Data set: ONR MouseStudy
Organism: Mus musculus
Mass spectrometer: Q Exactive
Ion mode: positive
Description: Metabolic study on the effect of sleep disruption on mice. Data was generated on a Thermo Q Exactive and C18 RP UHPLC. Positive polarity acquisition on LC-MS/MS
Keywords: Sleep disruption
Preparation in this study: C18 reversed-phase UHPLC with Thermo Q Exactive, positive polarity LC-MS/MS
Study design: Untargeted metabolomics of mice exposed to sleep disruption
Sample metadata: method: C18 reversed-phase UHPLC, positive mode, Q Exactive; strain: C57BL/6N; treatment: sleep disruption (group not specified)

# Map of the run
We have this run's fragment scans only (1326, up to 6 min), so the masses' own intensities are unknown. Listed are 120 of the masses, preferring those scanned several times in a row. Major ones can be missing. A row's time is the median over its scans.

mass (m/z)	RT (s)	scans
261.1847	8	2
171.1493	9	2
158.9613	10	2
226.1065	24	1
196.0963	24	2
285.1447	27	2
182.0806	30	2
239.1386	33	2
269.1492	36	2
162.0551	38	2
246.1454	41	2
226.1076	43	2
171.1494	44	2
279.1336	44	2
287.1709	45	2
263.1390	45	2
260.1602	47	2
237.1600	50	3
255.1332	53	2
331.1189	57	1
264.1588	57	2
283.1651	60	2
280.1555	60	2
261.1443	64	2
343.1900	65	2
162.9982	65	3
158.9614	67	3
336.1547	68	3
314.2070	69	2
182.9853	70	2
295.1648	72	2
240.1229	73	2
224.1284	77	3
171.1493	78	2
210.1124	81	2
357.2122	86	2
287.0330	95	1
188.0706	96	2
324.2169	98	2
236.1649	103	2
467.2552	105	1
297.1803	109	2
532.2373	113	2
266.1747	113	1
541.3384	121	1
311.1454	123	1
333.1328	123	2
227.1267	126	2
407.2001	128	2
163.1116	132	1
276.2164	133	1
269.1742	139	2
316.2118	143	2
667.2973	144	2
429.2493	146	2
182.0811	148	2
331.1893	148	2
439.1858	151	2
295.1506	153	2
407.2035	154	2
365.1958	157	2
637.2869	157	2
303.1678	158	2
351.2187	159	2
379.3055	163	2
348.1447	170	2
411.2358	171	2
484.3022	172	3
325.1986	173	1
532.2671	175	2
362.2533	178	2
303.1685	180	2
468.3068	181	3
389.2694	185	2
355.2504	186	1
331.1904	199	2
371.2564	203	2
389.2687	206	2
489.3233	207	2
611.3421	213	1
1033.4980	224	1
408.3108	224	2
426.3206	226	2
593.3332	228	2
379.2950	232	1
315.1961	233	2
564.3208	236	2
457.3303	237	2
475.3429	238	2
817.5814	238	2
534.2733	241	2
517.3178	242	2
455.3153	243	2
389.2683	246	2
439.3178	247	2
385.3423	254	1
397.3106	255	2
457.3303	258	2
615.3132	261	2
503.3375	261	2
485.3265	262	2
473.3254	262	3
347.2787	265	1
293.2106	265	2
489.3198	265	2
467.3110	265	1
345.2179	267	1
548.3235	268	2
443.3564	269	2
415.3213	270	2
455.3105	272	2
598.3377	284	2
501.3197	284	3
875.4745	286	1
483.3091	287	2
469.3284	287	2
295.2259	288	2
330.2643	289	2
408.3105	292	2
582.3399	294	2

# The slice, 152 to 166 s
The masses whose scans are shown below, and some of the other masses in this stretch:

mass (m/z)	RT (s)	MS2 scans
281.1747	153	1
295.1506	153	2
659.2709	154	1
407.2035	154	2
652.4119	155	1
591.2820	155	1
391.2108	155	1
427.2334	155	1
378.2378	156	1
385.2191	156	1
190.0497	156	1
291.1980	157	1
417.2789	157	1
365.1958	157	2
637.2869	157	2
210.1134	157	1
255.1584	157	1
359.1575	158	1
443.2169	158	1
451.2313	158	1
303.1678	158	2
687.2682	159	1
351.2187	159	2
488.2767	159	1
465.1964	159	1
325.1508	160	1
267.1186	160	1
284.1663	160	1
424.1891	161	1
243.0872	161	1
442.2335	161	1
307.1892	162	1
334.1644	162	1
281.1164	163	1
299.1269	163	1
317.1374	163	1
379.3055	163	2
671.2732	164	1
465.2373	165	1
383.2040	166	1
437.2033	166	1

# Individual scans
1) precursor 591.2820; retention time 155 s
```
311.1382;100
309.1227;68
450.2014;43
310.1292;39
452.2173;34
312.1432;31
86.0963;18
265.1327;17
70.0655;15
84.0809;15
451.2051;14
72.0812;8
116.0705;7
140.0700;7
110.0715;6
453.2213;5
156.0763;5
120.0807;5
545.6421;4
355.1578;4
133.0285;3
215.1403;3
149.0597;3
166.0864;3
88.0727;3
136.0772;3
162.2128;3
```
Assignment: Fragments with one fitting formula: 116.0705 C5H10NO2+, 86.0963 C5H12N+, 84.0809 C5H10N+, 72.0812 C4H10N+, 70.0655 C4H8N+. Often a marker: 86.0963 (leucine or isoleucine immonium), 70.0655 (proline immonium); isomers are possible. Formula: undetermined. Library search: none.

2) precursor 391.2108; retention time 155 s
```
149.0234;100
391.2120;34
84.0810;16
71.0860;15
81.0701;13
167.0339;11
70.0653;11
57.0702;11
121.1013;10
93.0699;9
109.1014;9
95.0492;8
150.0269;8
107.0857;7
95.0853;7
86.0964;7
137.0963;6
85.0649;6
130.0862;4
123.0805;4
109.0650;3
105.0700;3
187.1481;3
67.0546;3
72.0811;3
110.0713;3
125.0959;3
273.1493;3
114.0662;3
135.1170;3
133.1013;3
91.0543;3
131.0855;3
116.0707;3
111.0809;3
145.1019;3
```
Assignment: Fragments with one fitting formula: 137.0963 C9H13O+, 109.1014 C8H13+, 107.0857 C8H11+, 95.0853 C7H11+, 95.0492 C6H7O+, 93.0699 C7H9+, 86.0964 C5H12N+, 85.0649 C5H9O+, 84.0810 C5H10N+, 81.0701 C6H9+, 71.0860 C5H11+, 70.0653 C4H8N+, 57.0702 C4H9+. Often a marker: 84.0810 (lysine or pipecolate immonium); isomers are possible. Formula: undetermined. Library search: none.

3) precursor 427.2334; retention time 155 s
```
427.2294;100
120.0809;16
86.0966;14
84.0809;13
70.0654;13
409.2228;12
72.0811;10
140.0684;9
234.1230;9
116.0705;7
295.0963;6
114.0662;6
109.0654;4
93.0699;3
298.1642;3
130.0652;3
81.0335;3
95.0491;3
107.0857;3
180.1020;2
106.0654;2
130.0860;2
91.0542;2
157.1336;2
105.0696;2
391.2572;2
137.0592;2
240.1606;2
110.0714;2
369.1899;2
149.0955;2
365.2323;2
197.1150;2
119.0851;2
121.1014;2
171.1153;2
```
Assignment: Precursor loses H2O to 409.2228. Formula candidates: C23H31N4O4+ 0.81. The first would be C23H30N4O4 as [M+H]+. If C23H31N4O4+: assigned ions: 409.2228 C23H29N4O3+, 365.2323 C22H29N4O+, 295.0963 C18H15O4+, 240.1606 C13H22NO3+, 234.1230 C12H16N3O2+, 180.1020 C10H14NO2+, 157.1336 C8H17N2O+, 149.0955 C10H13O+, 137.0592 C8H9O2+, 130.0860 C6H12NO2+, 130.0652 C9H8N+, 120.0809 C8H10N+, 119.0851 C9H11+, 116.0705 C5H10NO2+, 114.0662 C4H8N3O+, 109.0654 C7H9O+, 107.0857 C8H11+, 106.0654 C7H8N+, 105.0696 C8H9+, 95.0491 C6H7O+, 93.0699 C7H9+, 91.0542 C7H7+, 86.0966 C5H12N+, 84.0809 C5H10N+, 81.0335 C5H5O+, 72.0811 C4H10N+, 70.0654 C4H8N+. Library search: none.

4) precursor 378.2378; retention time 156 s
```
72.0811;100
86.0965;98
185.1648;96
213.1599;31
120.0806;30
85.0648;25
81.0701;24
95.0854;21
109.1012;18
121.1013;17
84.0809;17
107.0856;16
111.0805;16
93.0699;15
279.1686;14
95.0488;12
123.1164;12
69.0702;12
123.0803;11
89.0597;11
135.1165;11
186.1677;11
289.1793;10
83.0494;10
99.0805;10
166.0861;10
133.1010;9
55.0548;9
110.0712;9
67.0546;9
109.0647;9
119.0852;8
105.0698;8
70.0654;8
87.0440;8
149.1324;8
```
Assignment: C20H32N3O4+; most likely C20H31N3O4 as [M+H]+. No structure assigned. Class: Polypeptides. A better scan would help confirm this.
Peak formulas, by exact mass: m/z 55.0548 C4H7+ | m/z 67.0546 C5H7+ | m/z 69.0702 C5H9+ | m/z 70.0654 C4H8N+ | m/z 72.0811 C4H10N+ | m/z 81.0701 C6H9+ | m/z 83.0494 C5H7O+ | m/z 84.0809 C5H10N+ | m/z 85.0648 C5H9O+ | m/z 86.0965 C5H12N+ | m/z 87.0440 C4H7O2+ | m/z 93.0699 C7H9+ | m/z 95.0488 C6H7O+ | m/z 95.0854 C7H11+ | m/z 99.0805 C6H11O+ | m/z 105.0698 C8H9+ | m/z 107.0856 C8H11+ | m/z 109.0647 C7H9O+ | m/z 109.1012 C8H13+ | m/z 110.0712 C5H8N3+ | m/z 111.0805 C7H11O+ | m/z 119.0852 C9H11+ | m/z 120.0806 C8H10N+ | m/z 123.0803 C8H11O+ | m/z 123.1164 C9H15+ | m/z 135.1165 C10H15+ | m/z 149.1324 C11H17+ | m/z 166.0861 C9H12NO2+ | m/z 185.1648 C10H21N2O+ | m/z 213.1599 C11H21N2O2+ | m/z 289.1793 C18H25O3+
Possible structures for C20H31N3O4 [M+H]+ (probability): Val-Leu-Phe, CC(C)CC(NC(=O)C(N)C(C)C)C(=O)NC(Cc1ccccc1)C(=O)O (0.17) | Val-Ile-Phe, CCC(C)C(NC(=O)C(N)C(C)C)C(=O)NC(Cc1ccccc1)C(=O)O (0.07) | other (0.76)

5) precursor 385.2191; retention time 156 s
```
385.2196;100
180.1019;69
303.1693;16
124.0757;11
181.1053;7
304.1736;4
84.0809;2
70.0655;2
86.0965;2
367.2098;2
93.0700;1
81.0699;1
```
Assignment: Tentative composition C18H34NaO7+. This ion alone may not settle the call.

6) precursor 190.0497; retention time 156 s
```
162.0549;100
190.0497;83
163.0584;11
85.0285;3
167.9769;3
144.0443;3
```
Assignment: [M+H]+ of C10H7NO3; best candidate, uncertain: Kynurenic acid, O=C(O)c1cc(=O)c2ccccc2[nH]1.
Peak formulas, by exact mass: m/z 162.0549 C9H8NO2+ | m/z 190.0497 C10H8NO3+ precursor
Possible structures for C10H7NO3 [M+H]+ (probability): Kynurenic acid, O=C(O)c1cc(=O)c2ccccc2[nH]1 (0.53) | 8-hydroxy-2-quinolinecarboxylic acid, O=C(O)c1ccc2cccc(O)c2n1 (0.07) | other (0.40)

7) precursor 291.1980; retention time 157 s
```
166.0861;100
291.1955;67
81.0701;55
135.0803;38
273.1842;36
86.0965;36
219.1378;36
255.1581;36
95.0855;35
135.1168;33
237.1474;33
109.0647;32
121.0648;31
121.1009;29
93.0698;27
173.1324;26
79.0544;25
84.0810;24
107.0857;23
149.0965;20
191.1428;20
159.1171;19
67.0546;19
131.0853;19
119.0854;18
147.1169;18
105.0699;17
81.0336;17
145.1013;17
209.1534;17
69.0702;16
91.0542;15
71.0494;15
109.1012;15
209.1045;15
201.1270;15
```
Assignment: Fragments with one fitting formula: 91.0542 C7H7+, 86.0965 C5H12N+, 84.0810 C5H10N+, 81.0701 C6H9+, 81.0336 C5H5O+, 79.0544 C6H7+, 71.0494 C4H7O+, 69.0702 C5H9+, 67.0546 C5H7+. Often a marker: 91.0542 (benzyl or tropylium), 86.0965 (leucine or isoleucine immonium), 84.0810 (lysine or pipecolate immonium); isomers are possible. Formula: undetermined. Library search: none.

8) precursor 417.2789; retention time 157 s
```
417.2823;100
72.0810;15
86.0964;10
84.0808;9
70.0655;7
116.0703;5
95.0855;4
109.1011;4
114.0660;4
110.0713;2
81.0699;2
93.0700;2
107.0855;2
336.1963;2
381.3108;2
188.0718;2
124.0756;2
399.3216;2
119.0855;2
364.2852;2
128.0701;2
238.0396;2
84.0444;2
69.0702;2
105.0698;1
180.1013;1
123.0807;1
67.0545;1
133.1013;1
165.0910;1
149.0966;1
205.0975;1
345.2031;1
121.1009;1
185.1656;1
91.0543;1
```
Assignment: Fragments with one fitting formula: 149.0966 C10H13O+, 123.0807 C8H11O+, 119.0855 C9H11+, 116.0703 C5H10NO2+, 114.0660 C4H8N3O+, 109.1011 C8H13+, 107.0855 C8H11+, 105.0698 C8H9+, 95.0855 C7H11+, 93.0700 C7H9+, 91.0543 C7H7+, 86.0964 C5H12N+, 84.0808 C5H10N+, 84.0444 C4H6NO+, 81.0699 C6H9+, 72.0810 C4H10N+, 70.0655 C4H8N+, 69.0702 C5H9+, 67.0545 C5H7+. Often a marker: 86.0964 (leucine or isoleucine immonium), 84.0808 (lysine or pipecolate immonium), 70.0655 (proline immonium); isomers are possible. Formula: undetermined. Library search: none.

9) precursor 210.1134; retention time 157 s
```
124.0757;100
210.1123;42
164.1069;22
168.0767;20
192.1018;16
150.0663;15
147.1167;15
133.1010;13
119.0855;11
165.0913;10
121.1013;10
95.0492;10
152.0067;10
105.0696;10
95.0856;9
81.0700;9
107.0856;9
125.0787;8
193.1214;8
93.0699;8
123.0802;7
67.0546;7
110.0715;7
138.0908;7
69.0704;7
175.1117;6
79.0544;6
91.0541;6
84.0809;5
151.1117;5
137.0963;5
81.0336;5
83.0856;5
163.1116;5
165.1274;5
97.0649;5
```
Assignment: C11H16NO3+; most likely C11H15NO3 as [M+H]+. No structure assigned.
Peak formulas, by exact mass: m/z 67.0546 C5H7+ | m/z 69.0704 C5H9+ | m/z 79.0544 C6H7+ | m/z 81.0336 C5H5O+ | m/z 81.0700 C6H9+ | m/z 83.0856 C6H11+ | m/z 84.0809 C5H10N+ | m/z 91.0541 C7H7+ | m/z 93.0699 C7H9+ | m/z 95.0492 C6H7O+ | m/z 95.0856 C7H11+ | m/z 97.0649 C6H9O+ | m/z 105.0696 C8H9+ | m/z 107.0856 C8H11+ | m/z 119.0855 C9H11+ | m/z 123.0802 C8H11O+ | m/z 124.0757 C7H10NO+ | m/z 137.0963 C9H13O+ | m/z 138.0908 C8H12NO+ | m/z 151.1117 C10H15O+ | m/z 164.1069 C10H14NO+ | m/z 165.0913 C10H13O2+ | m/z 192.1018 C11H14NO2+ | m/z 210.1123 C11H16NO3+ precursor

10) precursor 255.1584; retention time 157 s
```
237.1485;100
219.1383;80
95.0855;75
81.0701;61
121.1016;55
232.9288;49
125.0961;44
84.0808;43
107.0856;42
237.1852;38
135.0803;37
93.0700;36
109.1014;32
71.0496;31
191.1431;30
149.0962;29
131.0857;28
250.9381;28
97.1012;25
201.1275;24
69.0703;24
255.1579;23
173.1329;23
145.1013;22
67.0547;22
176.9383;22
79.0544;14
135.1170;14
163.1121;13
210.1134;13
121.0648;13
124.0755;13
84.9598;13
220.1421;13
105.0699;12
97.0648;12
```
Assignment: Precursor loses H2O to 237.1485, 2 H2O to 219.1383, CH2O2 + H2O to 191.1431, C6H10O4 to 109.1014. Fragments with one fitting formula: 163.1121 C11H15O+, 149.0962 C10H13O+, 135.1170 C10H15+, 125.0961 C8H13O+, 109.1014 C8H13+, 107.0856 C8H11+, 105.0699 C8H9+, 97.1012 C7H13+, 97.0648 C6H9O+, 95.0855 C7H11+, 93.0700 C7H9+, 84.0808 C5H10N+, 81.0701 C6H9+, 79.0544 C6H7+, 71.0496 C4H7O+, 69.0703 C5H9+, 67.0547 C5H7+. Often a marker: 84.0808 (lysine or pipecolate immonium); isomers are possible. Formula: undetermined. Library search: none.

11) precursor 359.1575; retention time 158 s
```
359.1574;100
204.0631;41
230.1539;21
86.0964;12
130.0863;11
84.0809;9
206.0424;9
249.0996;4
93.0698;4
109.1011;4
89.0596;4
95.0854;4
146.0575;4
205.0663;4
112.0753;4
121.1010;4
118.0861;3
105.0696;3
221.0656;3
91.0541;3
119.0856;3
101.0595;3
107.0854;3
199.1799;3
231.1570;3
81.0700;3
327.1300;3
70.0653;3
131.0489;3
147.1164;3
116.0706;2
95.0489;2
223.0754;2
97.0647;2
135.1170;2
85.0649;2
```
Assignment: Tentative composition C17H24N2NaO5+.
Peak formulas, by exact mass: m/z 70.0653 C4H8N+ | m/z 81.0700 C6H9+ | m/z 84.0809 C5H10N+ | m/z 85.0649 C5H9O+ | m/z 86.0964 C5H12N+ | m/z 91.0541 C7H7+ | m/z 93.0698 C7H9+ | m/z 95.0489 C6H7O+ | m/z 95.0854 C7H11+ | m/z 97.0647 C6H9O+ | m/z 101.0595 C5H9O2+ | m/z 105.0696 C8H9+ | m/z 107.0854 C8H11+ | m/z 109.1011 C8H13+ | m/z 112.0753 C6H10NO+ | m/z 116.0706 C5H10NO2+ | m/z 118.0861 C5H12NO2+ | m/z 119.0856 C9H11+ | m/z 130.0863 C6H12NO2+ | m/z 131.0489 C9H7O+ | m/z 135.1170 C10H15+ | m/z 146.0575 C7H9NNaO+ | m/z 147.1164 C11H15+ | m/z 204.0631 C9H11NNaO3+ | m/z 206.0424 C8H9NNaO4+ | m/z 223.0754 C15H11O2+ | m/z 230.1539 C15H20NO+ | m/z 327.1300 C16H20N2NaO4+ | m/z 359.1574 C17H24N2NaO5+ precursor

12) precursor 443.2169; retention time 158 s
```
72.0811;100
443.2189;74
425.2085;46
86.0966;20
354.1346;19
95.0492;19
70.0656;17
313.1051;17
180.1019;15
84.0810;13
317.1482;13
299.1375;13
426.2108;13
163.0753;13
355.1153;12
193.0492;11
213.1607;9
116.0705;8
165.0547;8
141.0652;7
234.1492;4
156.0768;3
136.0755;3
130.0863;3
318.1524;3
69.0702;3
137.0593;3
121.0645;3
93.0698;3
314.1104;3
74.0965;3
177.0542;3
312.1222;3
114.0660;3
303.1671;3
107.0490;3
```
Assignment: Tentative composition C24H31N2O6+.
Peak formulas, by exact mass: m/z 70.0656 C4H8N+ | m/z 72.0811 C4H10N+ | m/z 84.0810 C5H10N+ | m/z 86.0966 C5H12N+ | m/z 95.0492 C6H7O+ | m/z 116.0705 C5H10NO2+ | m/z 141.0652 C6H9N2O2+ | m/z 163.0753 C10H11O2+ | m/z 165.0547 C9H9O3+ | m/z 180.1019 C10H14NO2+ | m/z 193.0492 C10H9O4+ | m/z 213.1607 C11H21N2O2+ | m/z 299.1375 C17H19N2O3+ | m/z 317.1482 C17H21N2O4+ | m/z 354.1346 C20H20NO5+ | m/z 425.2085 C24H29N2O5+ | m/z 443.2189 C24H31N2O6+ precursor

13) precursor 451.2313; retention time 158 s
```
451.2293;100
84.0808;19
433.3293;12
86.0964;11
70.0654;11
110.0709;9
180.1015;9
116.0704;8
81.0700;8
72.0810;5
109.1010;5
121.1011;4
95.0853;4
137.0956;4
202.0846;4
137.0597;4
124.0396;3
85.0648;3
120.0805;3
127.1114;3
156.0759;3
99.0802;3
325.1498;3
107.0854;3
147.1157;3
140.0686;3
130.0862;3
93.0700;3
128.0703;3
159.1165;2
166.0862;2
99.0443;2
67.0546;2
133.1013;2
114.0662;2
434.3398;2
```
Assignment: Fragments with one fitting formula: 159.1165 C12H15+, 156.0759 C6H10N3O2+, 124.0396 C6H6NO2+, 120.0805 C8H10N+, 116.0704 C5H10NO2+, 110.0709 C5H8N3+, 109.1010 C8H13+, 107.0854 C8H11+, 99.0443 C5H7O2+, 95.0853 C7H11+, 93.0700 C7H9+, 86.0964 C5H12N+, 84.0808 C5H10N+, 81.0700 C6H9+, 72.0810 C4H10N+, 70.0654 C4H8N+, 67.0546 C5H7+. Often a marker: 120.0805 (phenylalanine immonium), 110.0709 (histidine immonium), 86.0964 (leucine or isoleucine immonium); isomers are possible. Formula: undetermined. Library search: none.

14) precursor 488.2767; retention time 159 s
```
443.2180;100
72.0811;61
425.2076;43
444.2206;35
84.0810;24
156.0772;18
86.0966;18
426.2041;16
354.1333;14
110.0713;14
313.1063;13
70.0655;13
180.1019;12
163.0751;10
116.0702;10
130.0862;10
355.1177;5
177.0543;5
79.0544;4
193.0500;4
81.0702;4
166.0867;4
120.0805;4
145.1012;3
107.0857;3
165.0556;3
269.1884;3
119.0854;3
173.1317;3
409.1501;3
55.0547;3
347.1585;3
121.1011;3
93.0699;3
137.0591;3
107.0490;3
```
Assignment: Precursor loses C2H7N to 443.2180. Fragments with one fitting formula: 116.0702 C5H10NO2+, 110.0713 C5H8N3+, 86.0966 C5H12N+, 84.0810 C5H10N+, 72.0811 C4H10N+, 70.0655 C4H8N+. Often a marker: 86.0966 (leucine or isoleucine immonium), 84.0810 (lysine or pipecolate immonium); isomers are possible. Formula: undetermined. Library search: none.

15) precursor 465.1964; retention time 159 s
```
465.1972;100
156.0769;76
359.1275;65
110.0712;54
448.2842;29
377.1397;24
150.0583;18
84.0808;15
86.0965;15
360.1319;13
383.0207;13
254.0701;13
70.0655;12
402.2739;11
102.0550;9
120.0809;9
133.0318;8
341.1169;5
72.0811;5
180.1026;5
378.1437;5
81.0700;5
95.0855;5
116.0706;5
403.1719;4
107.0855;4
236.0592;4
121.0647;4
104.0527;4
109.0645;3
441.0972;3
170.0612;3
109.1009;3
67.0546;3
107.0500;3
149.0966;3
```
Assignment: Tentative composition C21H29N4O8+. The call may need more than this one scan.
Peak formulas, by exact mass: m/z 70.0655 C4H8N+ | m/z 72.0811 C4H10N+ | m/z 81.0700 C6H9+ | m/z 84.0808 C5H10N+ | m/z 86.0965 C5H12N+ | m/z 95.0855 C7H11+ | m/z 102.0550 C4H8NO2+ | m/z 107.0855 C8H11+ | m/z 109.0645 C7H9O+ | m/z 109.1009 C8H13+ | m/z 110.0712 C5H8N3+ | m/z 116.0706 C5H10NO2+ | m/z 120.0809 C8H10N+ | m/z 121.0647 C8H9O+ | m/z 156.0769 C6H10N3O2+ | m/z 180.1026 C10H14NO2+ | m/z 465.1972 C21H29N4O8+ precursor

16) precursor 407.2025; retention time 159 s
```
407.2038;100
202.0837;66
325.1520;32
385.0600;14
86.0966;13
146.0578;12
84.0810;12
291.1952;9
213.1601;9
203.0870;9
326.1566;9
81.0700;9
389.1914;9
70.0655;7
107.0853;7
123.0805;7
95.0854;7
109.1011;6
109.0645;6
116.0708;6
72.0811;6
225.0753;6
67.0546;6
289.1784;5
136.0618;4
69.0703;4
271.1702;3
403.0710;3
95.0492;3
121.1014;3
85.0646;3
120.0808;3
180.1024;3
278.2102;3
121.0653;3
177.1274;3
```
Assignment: Precursor loses H2O to 389.1914. Formula candidates: C17H31N2O9+ 0.54. The first would be C17H30N2O9 as [M+H]+. If C17H31N2O9+: peaks explained: 389.1914 C17H29N2O8+, 213.1601 C11H21N2O2+, 180.1024 C10H14NO2+, 177.1274 C12H17O+, 123.0805 C8H11O+, 121.0653 C8H9O+, 120.0808 C8H10N+, 116.0708 C5H10NO2+, 109.1011 C8H13+, 109.0645 C7H9O+, 107.0853 C8H11+, 95.0854 C7H11+, 95.0492 C6H7O+, 86.0966 C5H12N+, 85.0646 C5H9O+, 84.0810 C5H10N+, 81.0700 C6H9+, 72.0811 C4H10N+, 70.0655 C4H8N+, 69.0703 C5H9+, 67.0546 C5H7+. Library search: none.

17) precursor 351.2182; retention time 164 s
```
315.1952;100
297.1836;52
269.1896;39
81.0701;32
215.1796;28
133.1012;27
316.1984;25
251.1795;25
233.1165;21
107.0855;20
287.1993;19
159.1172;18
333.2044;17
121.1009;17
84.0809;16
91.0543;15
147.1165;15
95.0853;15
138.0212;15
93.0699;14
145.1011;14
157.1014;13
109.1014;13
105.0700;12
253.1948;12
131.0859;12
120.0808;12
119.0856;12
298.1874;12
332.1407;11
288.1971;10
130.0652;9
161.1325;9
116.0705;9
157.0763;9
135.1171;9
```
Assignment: Fragments with one fitting formula: 161.1325 C12H17+, 159.1172 C12H15+, 157.1014 C12H13+, 157.0763 C10H9N2+, 147.1165 C11H15+, 145.1011 C11H13+, 135.1171 C10H15+, 131.0859 C10H11+, 130.0652 C9H8N+, 120.0808 C8H10N+, 119.0856 C9H11+, 116.0705 C5H10NO2+, 109.1014 C8H13+, 107.0855 C8H11+, 105.0700 C8H9+, 95.0853 C7H11+, 93.0699 C7H9+, 91.0543 C7H7+, 84.0809 C5H10N+, 81.0701 C6H9+. Often a marker: 91.0543 (benzyl or tropylium), 84.0809 (lysine or pipecolate immonium); isomers are possible. Formula: undetermined. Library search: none.

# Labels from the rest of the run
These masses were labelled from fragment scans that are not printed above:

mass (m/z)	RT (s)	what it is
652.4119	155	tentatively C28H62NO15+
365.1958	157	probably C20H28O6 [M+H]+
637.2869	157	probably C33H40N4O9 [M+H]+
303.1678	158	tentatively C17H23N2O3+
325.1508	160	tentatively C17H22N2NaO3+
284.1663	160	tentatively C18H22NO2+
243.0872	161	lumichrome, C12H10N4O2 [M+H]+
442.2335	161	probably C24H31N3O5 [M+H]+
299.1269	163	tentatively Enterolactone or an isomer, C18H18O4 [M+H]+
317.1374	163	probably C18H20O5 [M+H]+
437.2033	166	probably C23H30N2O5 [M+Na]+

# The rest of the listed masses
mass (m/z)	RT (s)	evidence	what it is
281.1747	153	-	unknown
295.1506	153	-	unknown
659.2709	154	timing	probably [M+Na]+ of the molecule that gives 637.2869 (C33H40N4O9)
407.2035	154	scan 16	unknown
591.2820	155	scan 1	unknown
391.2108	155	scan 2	unknown
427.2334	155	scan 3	unknown
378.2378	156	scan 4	probably C20H31N3O4 [M+H]+
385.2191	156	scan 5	tentatively C18H34NaO7+
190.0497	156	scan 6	tentatively Kynurenic acid, C10H7NO3 [M+H]+
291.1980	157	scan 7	unknown
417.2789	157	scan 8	unknown
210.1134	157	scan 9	probably C11H15NO3 [M+H]+
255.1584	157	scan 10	unknown
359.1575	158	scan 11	tentatively C17H24N2NaO5+
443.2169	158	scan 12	tentatively C24H31N2O6+
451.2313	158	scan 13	unknown
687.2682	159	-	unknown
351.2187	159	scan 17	unknown
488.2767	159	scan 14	unknown
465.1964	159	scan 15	tentatively C21H29N4O8+
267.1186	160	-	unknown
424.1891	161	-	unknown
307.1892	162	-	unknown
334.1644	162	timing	probably [M+NH4]+ of the molecule that gives 317.1374 (C18H20O5)
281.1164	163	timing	probably [M+H-H2O]+ of the molecule that gives 299.1269 (tentatively Enterolactone or an isomer)
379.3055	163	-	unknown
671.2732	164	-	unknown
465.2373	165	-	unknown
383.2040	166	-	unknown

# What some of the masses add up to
- At 157 s, 2 masses probably come from one molecule, C33H40N4O9: 637.2869 [M+H]+ and 659.2709 [M+Na]+.
- At 163 s, 2 masses probably come from one molecule, tentatively Enterolactone or an isomer (C18H18O4): 299.1269 [M+H]+ and 281.1164 [M+H-H2O]+.
- At 163 s, 2 masses probably come from one molecule, C18H20O5: 317.1374 [M+H]+ and 334.1644 [M+NH4]+.